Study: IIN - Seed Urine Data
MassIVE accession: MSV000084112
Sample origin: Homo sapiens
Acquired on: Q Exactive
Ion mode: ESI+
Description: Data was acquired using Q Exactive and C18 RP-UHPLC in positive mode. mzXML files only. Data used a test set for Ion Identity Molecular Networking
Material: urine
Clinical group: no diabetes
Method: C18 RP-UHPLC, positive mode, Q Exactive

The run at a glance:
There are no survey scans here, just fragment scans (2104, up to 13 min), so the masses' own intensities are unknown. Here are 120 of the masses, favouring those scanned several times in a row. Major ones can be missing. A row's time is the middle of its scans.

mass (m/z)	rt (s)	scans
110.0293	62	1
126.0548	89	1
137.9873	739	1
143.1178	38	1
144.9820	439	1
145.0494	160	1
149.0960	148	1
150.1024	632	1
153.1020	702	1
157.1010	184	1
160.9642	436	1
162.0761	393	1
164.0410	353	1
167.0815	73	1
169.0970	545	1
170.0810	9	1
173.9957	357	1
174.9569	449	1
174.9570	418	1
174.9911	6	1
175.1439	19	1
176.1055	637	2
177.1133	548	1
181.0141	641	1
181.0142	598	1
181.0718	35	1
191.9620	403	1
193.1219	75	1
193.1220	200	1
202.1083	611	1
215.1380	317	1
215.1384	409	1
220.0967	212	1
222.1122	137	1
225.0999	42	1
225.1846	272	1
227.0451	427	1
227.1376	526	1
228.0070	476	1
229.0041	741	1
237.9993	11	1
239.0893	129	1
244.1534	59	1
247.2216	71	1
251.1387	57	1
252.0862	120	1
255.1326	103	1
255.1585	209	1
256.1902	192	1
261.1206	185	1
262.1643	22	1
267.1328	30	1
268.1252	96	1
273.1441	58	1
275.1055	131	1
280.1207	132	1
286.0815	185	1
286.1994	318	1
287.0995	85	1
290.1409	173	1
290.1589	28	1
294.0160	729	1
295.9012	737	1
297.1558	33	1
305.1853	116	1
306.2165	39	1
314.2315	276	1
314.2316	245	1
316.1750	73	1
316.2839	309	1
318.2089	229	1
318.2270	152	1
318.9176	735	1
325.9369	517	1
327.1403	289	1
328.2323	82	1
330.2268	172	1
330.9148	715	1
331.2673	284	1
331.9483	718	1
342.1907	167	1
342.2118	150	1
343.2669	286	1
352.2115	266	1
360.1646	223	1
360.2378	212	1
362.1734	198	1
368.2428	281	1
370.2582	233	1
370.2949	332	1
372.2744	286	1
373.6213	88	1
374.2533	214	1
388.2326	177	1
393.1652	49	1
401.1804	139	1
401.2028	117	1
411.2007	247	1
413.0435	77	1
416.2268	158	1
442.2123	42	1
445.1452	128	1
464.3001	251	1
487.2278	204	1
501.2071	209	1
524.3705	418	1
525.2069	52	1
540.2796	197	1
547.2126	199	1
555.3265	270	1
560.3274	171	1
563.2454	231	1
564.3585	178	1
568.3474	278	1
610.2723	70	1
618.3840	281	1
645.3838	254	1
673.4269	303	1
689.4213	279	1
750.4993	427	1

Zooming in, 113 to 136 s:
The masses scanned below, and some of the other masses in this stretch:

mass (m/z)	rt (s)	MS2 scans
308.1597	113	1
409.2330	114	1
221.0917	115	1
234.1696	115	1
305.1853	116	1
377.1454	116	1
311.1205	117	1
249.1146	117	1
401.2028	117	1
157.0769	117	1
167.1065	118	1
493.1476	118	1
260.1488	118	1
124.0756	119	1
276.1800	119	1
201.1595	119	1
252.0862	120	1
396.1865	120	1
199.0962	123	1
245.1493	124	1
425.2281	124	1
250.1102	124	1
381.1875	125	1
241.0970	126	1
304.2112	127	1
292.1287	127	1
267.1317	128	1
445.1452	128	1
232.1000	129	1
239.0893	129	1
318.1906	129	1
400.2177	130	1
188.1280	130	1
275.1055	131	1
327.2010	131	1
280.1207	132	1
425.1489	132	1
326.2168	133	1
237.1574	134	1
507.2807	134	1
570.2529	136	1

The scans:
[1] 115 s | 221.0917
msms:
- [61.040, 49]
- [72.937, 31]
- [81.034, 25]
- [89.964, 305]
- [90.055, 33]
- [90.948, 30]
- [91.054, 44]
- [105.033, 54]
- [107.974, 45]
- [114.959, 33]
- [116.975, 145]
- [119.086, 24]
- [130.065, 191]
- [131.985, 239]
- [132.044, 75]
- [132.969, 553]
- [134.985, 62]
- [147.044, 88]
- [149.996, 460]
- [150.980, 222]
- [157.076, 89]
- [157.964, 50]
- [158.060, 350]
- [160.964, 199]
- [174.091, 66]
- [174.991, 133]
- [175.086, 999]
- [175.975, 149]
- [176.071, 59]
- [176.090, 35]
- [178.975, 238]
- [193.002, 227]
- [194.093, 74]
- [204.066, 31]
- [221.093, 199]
Likely formula C11H12N2O3 ([M+H]+, ion C11H13N2O3+). Some main peaks are unassigned, so the spectrum may be mixed.

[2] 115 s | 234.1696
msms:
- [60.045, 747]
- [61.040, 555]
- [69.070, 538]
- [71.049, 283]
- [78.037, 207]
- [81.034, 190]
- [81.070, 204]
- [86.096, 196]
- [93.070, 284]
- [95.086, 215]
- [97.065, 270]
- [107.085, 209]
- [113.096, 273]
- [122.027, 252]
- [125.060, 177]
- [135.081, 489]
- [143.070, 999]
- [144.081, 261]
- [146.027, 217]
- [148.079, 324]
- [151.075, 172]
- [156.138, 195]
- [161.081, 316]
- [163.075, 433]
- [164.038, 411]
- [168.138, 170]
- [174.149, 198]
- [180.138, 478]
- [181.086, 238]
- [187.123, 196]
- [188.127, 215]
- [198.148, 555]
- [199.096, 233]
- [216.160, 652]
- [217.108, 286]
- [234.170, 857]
Ion formula probably C11H24NO4+. (p = 0.67).
Peak assignments:
m/z 60.045 C2H6NO+
m/z 69.070 C5H9+
m/z 71.049 C4H7O+
m/z 81.034 C5H5O+
m/z 81.070 C6H9+
m/z 86.096 C5H12N+
m/z 93.070 C7H9+
m/z 95.086 C7H11+
m/z 97.065 C6H9O+
m/z 107.085 C8H11+
m/z 113.096 C7H13O+
m/z 125.060 C7H9O2+
m/z 135.081 C9H11O+
m/z 156.138 C9H18NO+ loss of C2H6O3
m/z 161.081 C7H13O4+ loss of C4H11N
m/z 168.138 C10H18NO+
m/z 174.149 C9H20NO2+ loss of C2H4O2
m/z 180.138 C11H18NO+ loss of 3 H2O
m/z 198.148 C11H20NO2+ loss of 2 H2O
m/z 216.160 C11H22NO3+ loss of H2O
m/z 234.170 C11H24NO4+ (precursor)

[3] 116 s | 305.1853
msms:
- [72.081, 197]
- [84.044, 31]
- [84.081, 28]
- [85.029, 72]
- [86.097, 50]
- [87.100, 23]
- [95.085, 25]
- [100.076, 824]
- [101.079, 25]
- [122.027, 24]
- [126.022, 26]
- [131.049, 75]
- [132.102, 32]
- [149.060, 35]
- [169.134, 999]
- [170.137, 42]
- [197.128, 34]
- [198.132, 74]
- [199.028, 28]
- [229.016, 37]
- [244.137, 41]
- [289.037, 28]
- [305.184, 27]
Ion formula probably C17H25N2O3+. (p = 0.64).
Peak assignments:
m/z 72.081 C4H10N+
m/z 85.029 C4H5O2+
m/z 86.097 C5H12N+
m/z 100.076 C5H10NO+
m/z 131.049 C9H7O+
m/z 169.134 C9H17N2O+
m/z 305.184 C17H25N2O3+ (precursor)

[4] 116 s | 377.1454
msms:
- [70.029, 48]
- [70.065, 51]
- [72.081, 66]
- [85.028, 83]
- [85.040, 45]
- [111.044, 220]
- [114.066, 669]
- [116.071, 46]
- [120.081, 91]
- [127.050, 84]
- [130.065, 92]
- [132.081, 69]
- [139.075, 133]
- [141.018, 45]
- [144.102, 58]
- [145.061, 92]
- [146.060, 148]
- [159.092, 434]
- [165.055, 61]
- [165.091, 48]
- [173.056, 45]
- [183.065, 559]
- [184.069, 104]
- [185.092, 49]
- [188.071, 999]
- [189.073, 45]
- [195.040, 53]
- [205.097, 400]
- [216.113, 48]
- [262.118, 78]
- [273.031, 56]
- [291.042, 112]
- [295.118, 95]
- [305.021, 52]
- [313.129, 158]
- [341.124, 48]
Likely NC(CC(=O)O)C(=O)NCC(=O)NC(Cc1c[nH]c2ccccc12)C(=O)O or a close isomer (C17H20N4O6, [M+H]+). (p = 0.74).
Peak assignments:
m/z 70.029 C3H4NO+
m/z 70.065 C4H8N+
m/z 72.081 C4H10N+
m/z 85.028 C4H5O2+
m/z 85.040 C3H5N2O+
m/z 111.044 C6H7O2+
m/z 114.066 C4H8N3O+
m/z 120.081 C8H10N+
m/z 127.050 C5H7N2O2+
m/z 130.065 C9H8N+
m/z 132.081 C9H10N+
m/z 139.075 C8H11O2+
m/z 141.018 C6H5O4+
m/z 144.102 C7H14NO2+
m/z 145.061 C5H9N2O3+
m/z 146.060 C9H8NO+
m/z 159.092 C10H11N2+
m/z 165.055 C9H9O3+
m/z 165.091 C10H13O2+
m/z 173.056 C6H9N2O4+
m/z 183.065 C9H11O4+
m/z 185.092 C8H13N2O3+
m/z 188.071 C11H10NO2+
m/z 195.040 C8H7N2O4+
m/z 205.097 C11H13N2O2+
m/z 216.113 C12H14N3O+
m/z 262.118 C13H16N3O3+
m/z 313.129 C16H17N4O3+ loss of CH2O2 + H2O
m/z 341.124 C17H17N4O4+ loss of 2 H2O

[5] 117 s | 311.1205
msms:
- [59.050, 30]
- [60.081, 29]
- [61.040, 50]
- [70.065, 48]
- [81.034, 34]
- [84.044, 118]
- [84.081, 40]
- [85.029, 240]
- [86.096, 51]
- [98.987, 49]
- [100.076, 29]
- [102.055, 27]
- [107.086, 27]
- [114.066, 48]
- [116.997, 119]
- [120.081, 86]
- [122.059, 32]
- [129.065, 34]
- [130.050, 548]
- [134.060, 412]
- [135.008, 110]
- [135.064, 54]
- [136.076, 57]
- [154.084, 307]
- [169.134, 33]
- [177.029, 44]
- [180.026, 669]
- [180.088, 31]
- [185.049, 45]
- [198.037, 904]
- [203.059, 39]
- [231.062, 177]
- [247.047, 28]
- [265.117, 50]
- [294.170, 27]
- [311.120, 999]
Likely formula C12H20N2O6 ([M+Na]+, ion C12H20N2NaO6+). (p = 0.72).
Peak assignments:
m/z 70.065 C4H8N+
m/z 84.044 C4H6NO+
m/z 84.081 C5H10N+
m/z 85.029 C4H5O2+
m/z 86.096 C5H12N+
m/z 120.081 C8H10N+
m/z 130.050 C5H8NO3+
m/z 134.060 C8H8NO+
m/z 136.076 C8H10NO+
m/z 154.084 C6H13NNaO2+
m/z 180.026 C6H7NNaO4+
m/z 198.037 C6H9NNaO5+
m/z 265.117 C11H18N2NaO4+ loss of CH2O2
m/z 311.120 C12H20N2NaO6+ (precursor)

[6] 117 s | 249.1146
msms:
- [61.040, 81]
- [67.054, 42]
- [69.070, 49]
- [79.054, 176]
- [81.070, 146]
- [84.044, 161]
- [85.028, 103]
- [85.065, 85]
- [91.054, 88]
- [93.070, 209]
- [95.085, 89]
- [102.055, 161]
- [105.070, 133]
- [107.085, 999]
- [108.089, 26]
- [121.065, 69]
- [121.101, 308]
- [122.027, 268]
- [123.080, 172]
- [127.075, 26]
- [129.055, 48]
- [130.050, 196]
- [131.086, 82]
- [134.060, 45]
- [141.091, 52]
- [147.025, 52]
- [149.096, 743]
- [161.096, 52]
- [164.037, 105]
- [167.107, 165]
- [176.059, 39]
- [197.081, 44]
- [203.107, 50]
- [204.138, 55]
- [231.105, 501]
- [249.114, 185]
Losses from the precursor: H2O to 231.105. Low-mass fragments fit 131.086 C10H11+, 121.101 C9H13+, 107.085 C8H11+, 105.070 C8H9+, 95.085 C7H11+, 93.070 C7H9+, 91.054 C7H7+, 85.065 C5H9O+, 85.028 C4H5O2+, 81.070 C6H9+, 79.054 C6H7+. Formula: undetermined. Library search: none.

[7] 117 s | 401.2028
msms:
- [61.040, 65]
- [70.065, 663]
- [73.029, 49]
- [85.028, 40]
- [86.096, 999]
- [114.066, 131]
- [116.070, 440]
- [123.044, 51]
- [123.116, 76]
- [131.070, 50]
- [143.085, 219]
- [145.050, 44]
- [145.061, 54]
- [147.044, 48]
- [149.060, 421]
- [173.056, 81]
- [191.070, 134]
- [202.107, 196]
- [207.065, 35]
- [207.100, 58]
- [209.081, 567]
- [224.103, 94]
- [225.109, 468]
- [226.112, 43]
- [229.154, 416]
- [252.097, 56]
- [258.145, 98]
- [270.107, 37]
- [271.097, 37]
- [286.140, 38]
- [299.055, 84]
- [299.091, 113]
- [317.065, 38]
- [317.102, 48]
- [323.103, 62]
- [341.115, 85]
Likely formula C17H28N4O7 ([M+H]+, ion C17H29N4O7+). (p = 0.82).
Peak assignments:
m/z 70.065 C4H8N+
m/z 73.029 C3H5O2+
m/z 86.096 C5H12N+
m/z 114.066 C4H8N3O+
m/z 116.070 C5H10NO2+
m/z 123.044 C7H7O2+
m/z 123.116 C9H15+
m/z 131.070 C6H11O3+
m/z 143.085 C11H11+
m/z 145.050 C6H9O4+
m/z 145.061 C5H9N2O3+
m/z 147.044 C9H7O2+
m/z 149.060 C9H9O2+
m/z 173.056 C6H9N2O4+
m/z 191.070 C11H11O3+
m/z 202.107 C9H16NO4+
m/z 209.081 C11H13O4+
m/z 224.103 C10H14N3O3+
m/z 225.109 C7H17N2O6+
m/z 229.154 C11H21N2O3+
m/z 252.097 C11H14N3O4+
m/z 258.145 C11H20N3O4+

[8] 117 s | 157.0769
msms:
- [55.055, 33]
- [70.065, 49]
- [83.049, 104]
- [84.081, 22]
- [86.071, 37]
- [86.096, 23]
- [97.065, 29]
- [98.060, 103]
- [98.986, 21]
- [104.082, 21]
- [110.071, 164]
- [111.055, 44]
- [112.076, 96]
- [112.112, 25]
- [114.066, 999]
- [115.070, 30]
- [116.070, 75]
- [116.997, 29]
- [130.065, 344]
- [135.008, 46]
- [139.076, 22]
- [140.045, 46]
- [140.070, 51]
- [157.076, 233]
Losses from the precursor: HCN to 130.065. Low-mass fragments fit 130.065 C9H8N+. Possible markers: 130.065 (indole methylene). Formula: undetermined. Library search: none.

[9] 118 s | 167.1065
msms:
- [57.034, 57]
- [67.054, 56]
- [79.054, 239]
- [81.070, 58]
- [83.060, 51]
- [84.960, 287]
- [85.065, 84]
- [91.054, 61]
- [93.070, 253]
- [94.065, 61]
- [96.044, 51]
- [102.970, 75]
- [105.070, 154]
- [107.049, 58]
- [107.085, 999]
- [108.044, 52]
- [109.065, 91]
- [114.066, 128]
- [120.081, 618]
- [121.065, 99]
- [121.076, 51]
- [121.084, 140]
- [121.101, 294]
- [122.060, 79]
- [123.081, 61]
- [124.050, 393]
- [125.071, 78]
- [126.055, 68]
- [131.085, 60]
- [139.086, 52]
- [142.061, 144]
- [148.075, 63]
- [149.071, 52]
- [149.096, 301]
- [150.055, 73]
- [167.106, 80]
Losses from the precursor: H2O to 149.096, CH2O2 to 121.101, C2H4O2 to 107.085. Low-mass fragments fit 149.096 C10H13O+, 139.086 C7H11N2O+, 125.071 C6H9N2O+, 124.050 C5H6N3O+, 123.081 C8H11O+, 122.060 C7H8NO+, 121.101 C9H13+, 121.076 C7H9N2+, 121.065 C8H9O+, 120.081 C8H10N+, 114.066 C4H8N3O+, 109.065 C7H9O+, 108.044 C6H6NO+, 107.085 C8H11+, 107.049 C7H7O+, 105.070 C8H9+, 96.044 C5H6NO+, 94.065 C6H8N+, 93.070 C7H9+, 91.054 C7H7+, 85.065 C5H9O+, 81.070 C6H9+, 79.054 C6H7+, 67.054 C5H7+, 57.034 C3H5O+. Possible markers: 120.081 (phenylalanine immonium). Formula: undetermined. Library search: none.

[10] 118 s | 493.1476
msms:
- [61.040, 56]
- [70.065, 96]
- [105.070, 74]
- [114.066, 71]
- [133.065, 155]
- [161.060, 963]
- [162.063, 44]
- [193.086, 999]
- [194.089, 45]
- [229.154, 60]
Ion formula probably C27H25O9+. (p = 0.51).
Peak assignments:
m/z 105.070 C8H9+
m/z 133.065 C9H9O+
m/z 161.060 C10H9O2+
m/z 193.086 C11H13O3+

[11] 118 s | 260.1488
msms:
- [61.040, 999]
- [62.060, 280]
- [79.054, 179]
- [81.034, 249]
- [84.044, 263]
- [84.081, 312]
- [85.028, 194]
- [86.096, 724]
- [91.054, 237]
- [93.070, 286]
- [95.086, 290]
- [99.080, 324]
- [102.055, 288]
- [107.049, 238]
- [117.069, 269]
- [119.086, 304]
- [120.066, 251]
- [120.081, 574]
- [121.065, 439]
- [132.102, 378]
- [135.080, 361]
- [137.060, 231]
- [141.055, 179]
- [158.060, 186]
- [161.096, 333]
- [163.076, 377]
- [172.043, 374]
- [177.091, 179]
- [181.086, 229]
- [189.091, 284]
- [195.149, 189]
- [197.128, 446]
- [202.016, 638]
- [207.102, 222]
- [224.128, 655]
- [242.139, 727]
Ion formula probably C12H22NO5+. A better scan would help confirm this. (p = 0.82).
Peak assignments:
m/z 62.060 C2H8NO+
m/z 79.054 C6H7+
m/z 81.034 C5H5O+
m/z 84.044 C4H6NO+
m/z 84.081 C5H10N+
m/z 85.028 C4H5O2+
m/z 86.096 C5H12N+
m/z 91.054 C7H7+
m/z 93.070 C7H9+
m/z 95.086 C7H11+
m/z 99.080 C6H11O+
m/z 102.055 C4H8NO2+
m/z 107.049 C7H7O+
m/z 117.069 C9H9+
m/z 119.086 C9H11+
m/z 120.066 C4H10NO3+
m/z 120.081 C8H10N+
m/z 121.065 C8H9O+
m/z 132.102 C6H14NO2+
m/z 135.080 C9H11O+
m/z 137.060 C8H9O2+
m/z 141.055 C7H9O3+
m/z 158.060 C10H8NO+
m/z 161.096 C11H13O+
m/z 163.076 C10H11O2+
m/z 177.091 C11H13O2+
m/z 181.086 C10H13O3+
m/z 189.091 C12H13O2+
m/z 207.102 C12H15O3+ loss of 2 H2O + NH3
m/z 224.128 C12H18NO3+ loss of 2 H2O
m/z 242.139 C12H20NO4+ loss of H2O

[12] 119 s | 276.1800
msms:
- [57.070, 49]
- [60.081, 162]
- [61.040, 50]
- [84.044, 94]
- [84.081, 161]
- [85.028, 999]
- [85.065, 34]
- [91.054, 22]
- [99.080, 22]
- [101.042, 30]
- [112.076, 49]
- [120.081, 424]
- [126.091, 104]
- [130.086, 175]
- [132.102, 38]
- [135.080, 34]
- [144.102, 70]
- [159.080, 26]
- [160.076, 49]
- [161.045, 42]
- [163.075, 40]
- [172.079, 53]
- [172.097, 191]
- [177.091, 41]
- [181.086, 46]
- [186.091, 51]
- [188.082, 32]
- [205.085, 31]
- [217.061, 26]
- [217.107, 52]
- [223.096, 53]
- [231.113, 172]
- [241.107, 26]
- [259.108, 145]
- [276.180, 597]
Ion formula probably C13H26NO5+. (p = 0.63).
Peak assignments:
m/z 57.070 C4H9+
m/z 60.081 C3H10N+
m/z 84.044 C4H6NO+
m/z 84.081 C5H10N+
m/z 85.028 C4H5O2+
m/z 112.076 C6H10NO+
m/z 120.081 C8H10N+
m/z 126.091 C7H12NO+
m/z 130.086 C6H12NO2+
m/z 144.102 C7H14NO2+
m/z 160.076 C10H10NO+
m/z 161.045 C6H9O5+
m/z 172.097 C8H14NO3+
m/z 177.091 C11H13O2+
m/z 181.086 C10H13O3+
m/z 217.107 C10H17O5+ loss of C3H9N
m/z 276.180 C13H26NO5+ (precursor)

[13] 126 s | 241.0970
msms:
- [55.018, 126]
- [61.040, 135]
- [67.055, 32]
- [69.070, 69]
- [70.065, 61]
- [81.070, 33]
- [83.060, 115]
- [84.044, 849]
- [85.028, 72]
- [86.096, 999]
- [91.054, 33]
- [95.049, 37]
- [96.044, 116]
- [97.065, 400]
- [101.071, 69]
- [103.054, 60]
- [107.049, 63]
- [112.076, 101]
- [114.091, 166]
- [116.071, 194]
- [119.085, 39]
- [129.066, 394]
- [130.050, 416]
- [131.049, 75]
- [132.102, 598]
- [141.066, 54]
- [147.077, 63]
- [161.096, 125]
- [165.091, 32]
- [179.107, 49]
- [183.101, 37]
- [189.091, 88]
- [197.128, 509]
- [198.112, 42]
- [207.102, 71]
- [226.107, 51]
Low-mass fragments fit 116.071 C5H10NO2+, 107.049 C7H7O+, 103.054 C8H7+, 101.071 C4H9N2O+, 97.065 C6H9O+, 96.044 C5H6NO+, 86.096 C5H12N+, 85.028 C4H5O2+, 83.060 C4H7N2+, 70.065 C4H8N+, 69.070 C5H9+, 55.018 C3H3O+. Possible markers: 86.096 (leucine or isoleucine immonium). Formula: undetermined. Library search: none.

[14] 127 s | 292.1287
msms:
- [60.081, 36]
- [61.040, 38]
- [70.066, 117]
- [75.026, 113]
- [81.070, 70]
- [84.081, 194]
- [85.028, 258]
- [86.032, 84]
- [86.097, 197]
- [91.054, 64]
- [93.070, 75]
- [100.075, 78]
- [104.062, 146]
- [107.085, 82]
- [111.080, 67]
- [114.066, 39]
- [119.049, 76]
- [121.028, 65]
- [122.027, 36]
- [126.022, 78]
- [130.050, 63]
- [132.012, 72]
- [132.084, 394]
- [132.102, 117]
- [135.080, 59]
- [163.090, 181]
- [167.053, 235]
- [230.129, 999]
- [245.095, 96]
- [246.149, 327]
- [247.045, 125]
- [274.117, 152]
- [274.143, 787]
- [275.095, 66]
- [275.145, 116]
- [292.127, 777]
Low-mass fragments fit 135.080 C9H11O+, 132.102 C6H14NO2+, 130.050 C5H8NO3+, 111.080 C7H11O+, 107.085 C8H11+, 100.075 C5H10NO+, 93.070 C7H9+, 91.054 C7H7+, 86.097 C5H12N+, 85.028 C4H5O2+, 84.081 C5H10N+, 81.070 C6H9+, 70.066 C4H8N+. Possible markers: 86.097 (leucine or isoleucine immonium), 85.028 (the acylcarnitine marker), 84.081 (lysine or pipecolate immonium). Formula: undetermined. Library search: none.

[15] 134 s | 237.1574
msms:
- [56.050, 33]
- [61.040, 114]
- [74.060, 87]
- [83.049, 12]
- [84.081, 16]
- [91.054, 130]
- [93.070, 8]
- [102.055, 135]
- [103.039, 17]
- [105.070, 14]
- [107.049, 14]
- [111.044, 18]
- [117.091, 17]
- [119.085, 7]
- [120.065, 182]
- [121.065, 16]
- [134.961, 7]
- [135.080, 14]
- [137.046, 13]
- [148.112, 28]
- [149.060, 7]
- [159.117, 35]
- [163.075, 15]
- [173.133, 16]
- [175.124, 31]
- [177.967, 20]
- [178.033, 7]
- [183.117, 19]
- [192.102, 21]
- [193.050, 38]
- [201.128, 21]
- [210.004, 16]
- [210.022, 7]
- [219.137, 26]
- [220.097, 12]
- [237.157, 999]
Likely formula C11H22N2O2 ([M+Na]+, ion C11H22N2NaO2+). Another ion of the same compound would help confirm this. (p = 0.73).
Peak assignments:
m/z 56.050 C3H6N+
m/z 74.060 C3H8NO+
m/z 83.049 C5H7O+
m/z 84.081 C5H10N+
m/z 91.054 C7H7+
m/z 93.070 C7H9+
m/z 102.055 C4H8NO2+
m/z 105.070 C8H9+
m/z 107.049 C7H7O+
m/z 111.044 C6H7O2+
m/z 117.091 C6H13O2+
m/z 121.065 C8H9O+
m/z 135.080 C9H11O+
m/z 148.112 C10H14N+
m/z 237.157 C11H22N2NaO2+ (precursor)

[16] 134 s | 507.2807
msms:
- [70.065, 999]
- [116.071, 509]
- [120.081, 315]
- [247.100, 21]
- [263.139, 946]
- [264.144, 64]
Ion formula probably C25H39N4O7+. This spectrum alone may not be enough to confirm it. (p = 0.64).
Peak assignments:
m/z 70.065 C4H8N+
m/z 116.071 C5H10NO2+
m/z 120.081 C8H10N+
m/z 263.139 C14H19N2O3+

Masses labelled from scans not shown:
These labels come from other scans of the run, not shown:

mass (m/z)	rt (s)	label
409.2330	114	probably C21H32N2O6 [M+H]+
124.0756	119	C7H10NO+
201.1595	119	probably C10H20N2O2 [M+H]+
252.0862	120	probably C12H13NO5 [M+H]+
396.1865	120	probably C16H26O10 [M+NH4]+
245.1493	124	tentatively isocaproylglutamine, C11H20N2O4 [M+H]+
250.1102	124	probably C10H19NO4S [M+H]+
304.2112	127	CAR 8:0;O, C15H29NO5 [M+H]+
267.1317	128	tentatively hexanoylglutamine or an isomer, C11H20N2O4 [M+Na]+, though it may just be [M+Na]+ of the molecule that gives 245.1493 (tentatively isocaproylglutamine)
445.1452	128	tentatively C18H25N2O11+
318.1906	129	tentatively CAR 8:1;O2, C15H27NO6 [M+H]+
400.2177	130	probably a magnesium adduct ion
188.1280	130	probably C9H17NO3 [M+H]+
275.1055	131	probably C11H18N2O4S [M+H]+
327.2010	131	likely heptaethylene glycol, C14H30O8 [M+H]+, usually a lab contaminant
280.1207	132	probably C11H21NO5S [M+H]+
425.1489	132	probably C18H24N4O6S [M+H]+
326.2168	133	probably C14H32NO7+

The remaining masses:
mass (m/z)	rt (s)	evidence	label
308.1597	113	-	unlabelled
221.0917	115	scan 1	probably C11H12N2O3 [M+H]+ (the spectrum may be mixed)
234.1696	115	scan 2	tentatively C11H24NO4+
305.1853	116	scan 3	tentatively C17H25N2O3+
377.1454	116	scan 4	likely NC(CC(=O)O)C(=O)NCC(=O)NC(Cc1c[nH]c2ccccc12)C(=O)O or an isomer, C17H20N4O6 [M+H]+
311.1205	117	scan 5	probably C12H20N2O6 [M+Na]+
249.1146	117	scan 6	unlabelled
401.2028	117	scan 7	probably C17H28N4O7 [M+H]+
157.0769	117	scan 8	unlabelled
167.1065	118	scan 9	unlabelled
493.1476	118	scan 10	tentatively C27H25O9+
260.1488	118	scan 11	tentatively C12H22NO5+
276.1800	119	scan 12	tentatively C13H26NO5+
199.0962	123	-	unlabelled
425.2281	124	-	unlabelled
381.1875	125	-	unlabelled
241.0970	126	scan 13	unlabelled
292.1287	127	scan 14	unlabelled
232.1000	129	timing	probably [M+H-H2O]+ of the molecule that gives 250.1102 (C10H19NO4S)
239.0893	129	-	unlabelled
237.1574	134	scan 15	probably C11H22N2O2 [M+Na]+
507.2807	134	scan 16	tentatively C25H39N4O7+
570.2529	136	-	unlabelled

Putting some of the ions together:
- At 124 s, 2 masses probably come from one molecule, C10H19NO4S: 250.1102 [M+H]+ and 232.1000 [M+H-H2O]+.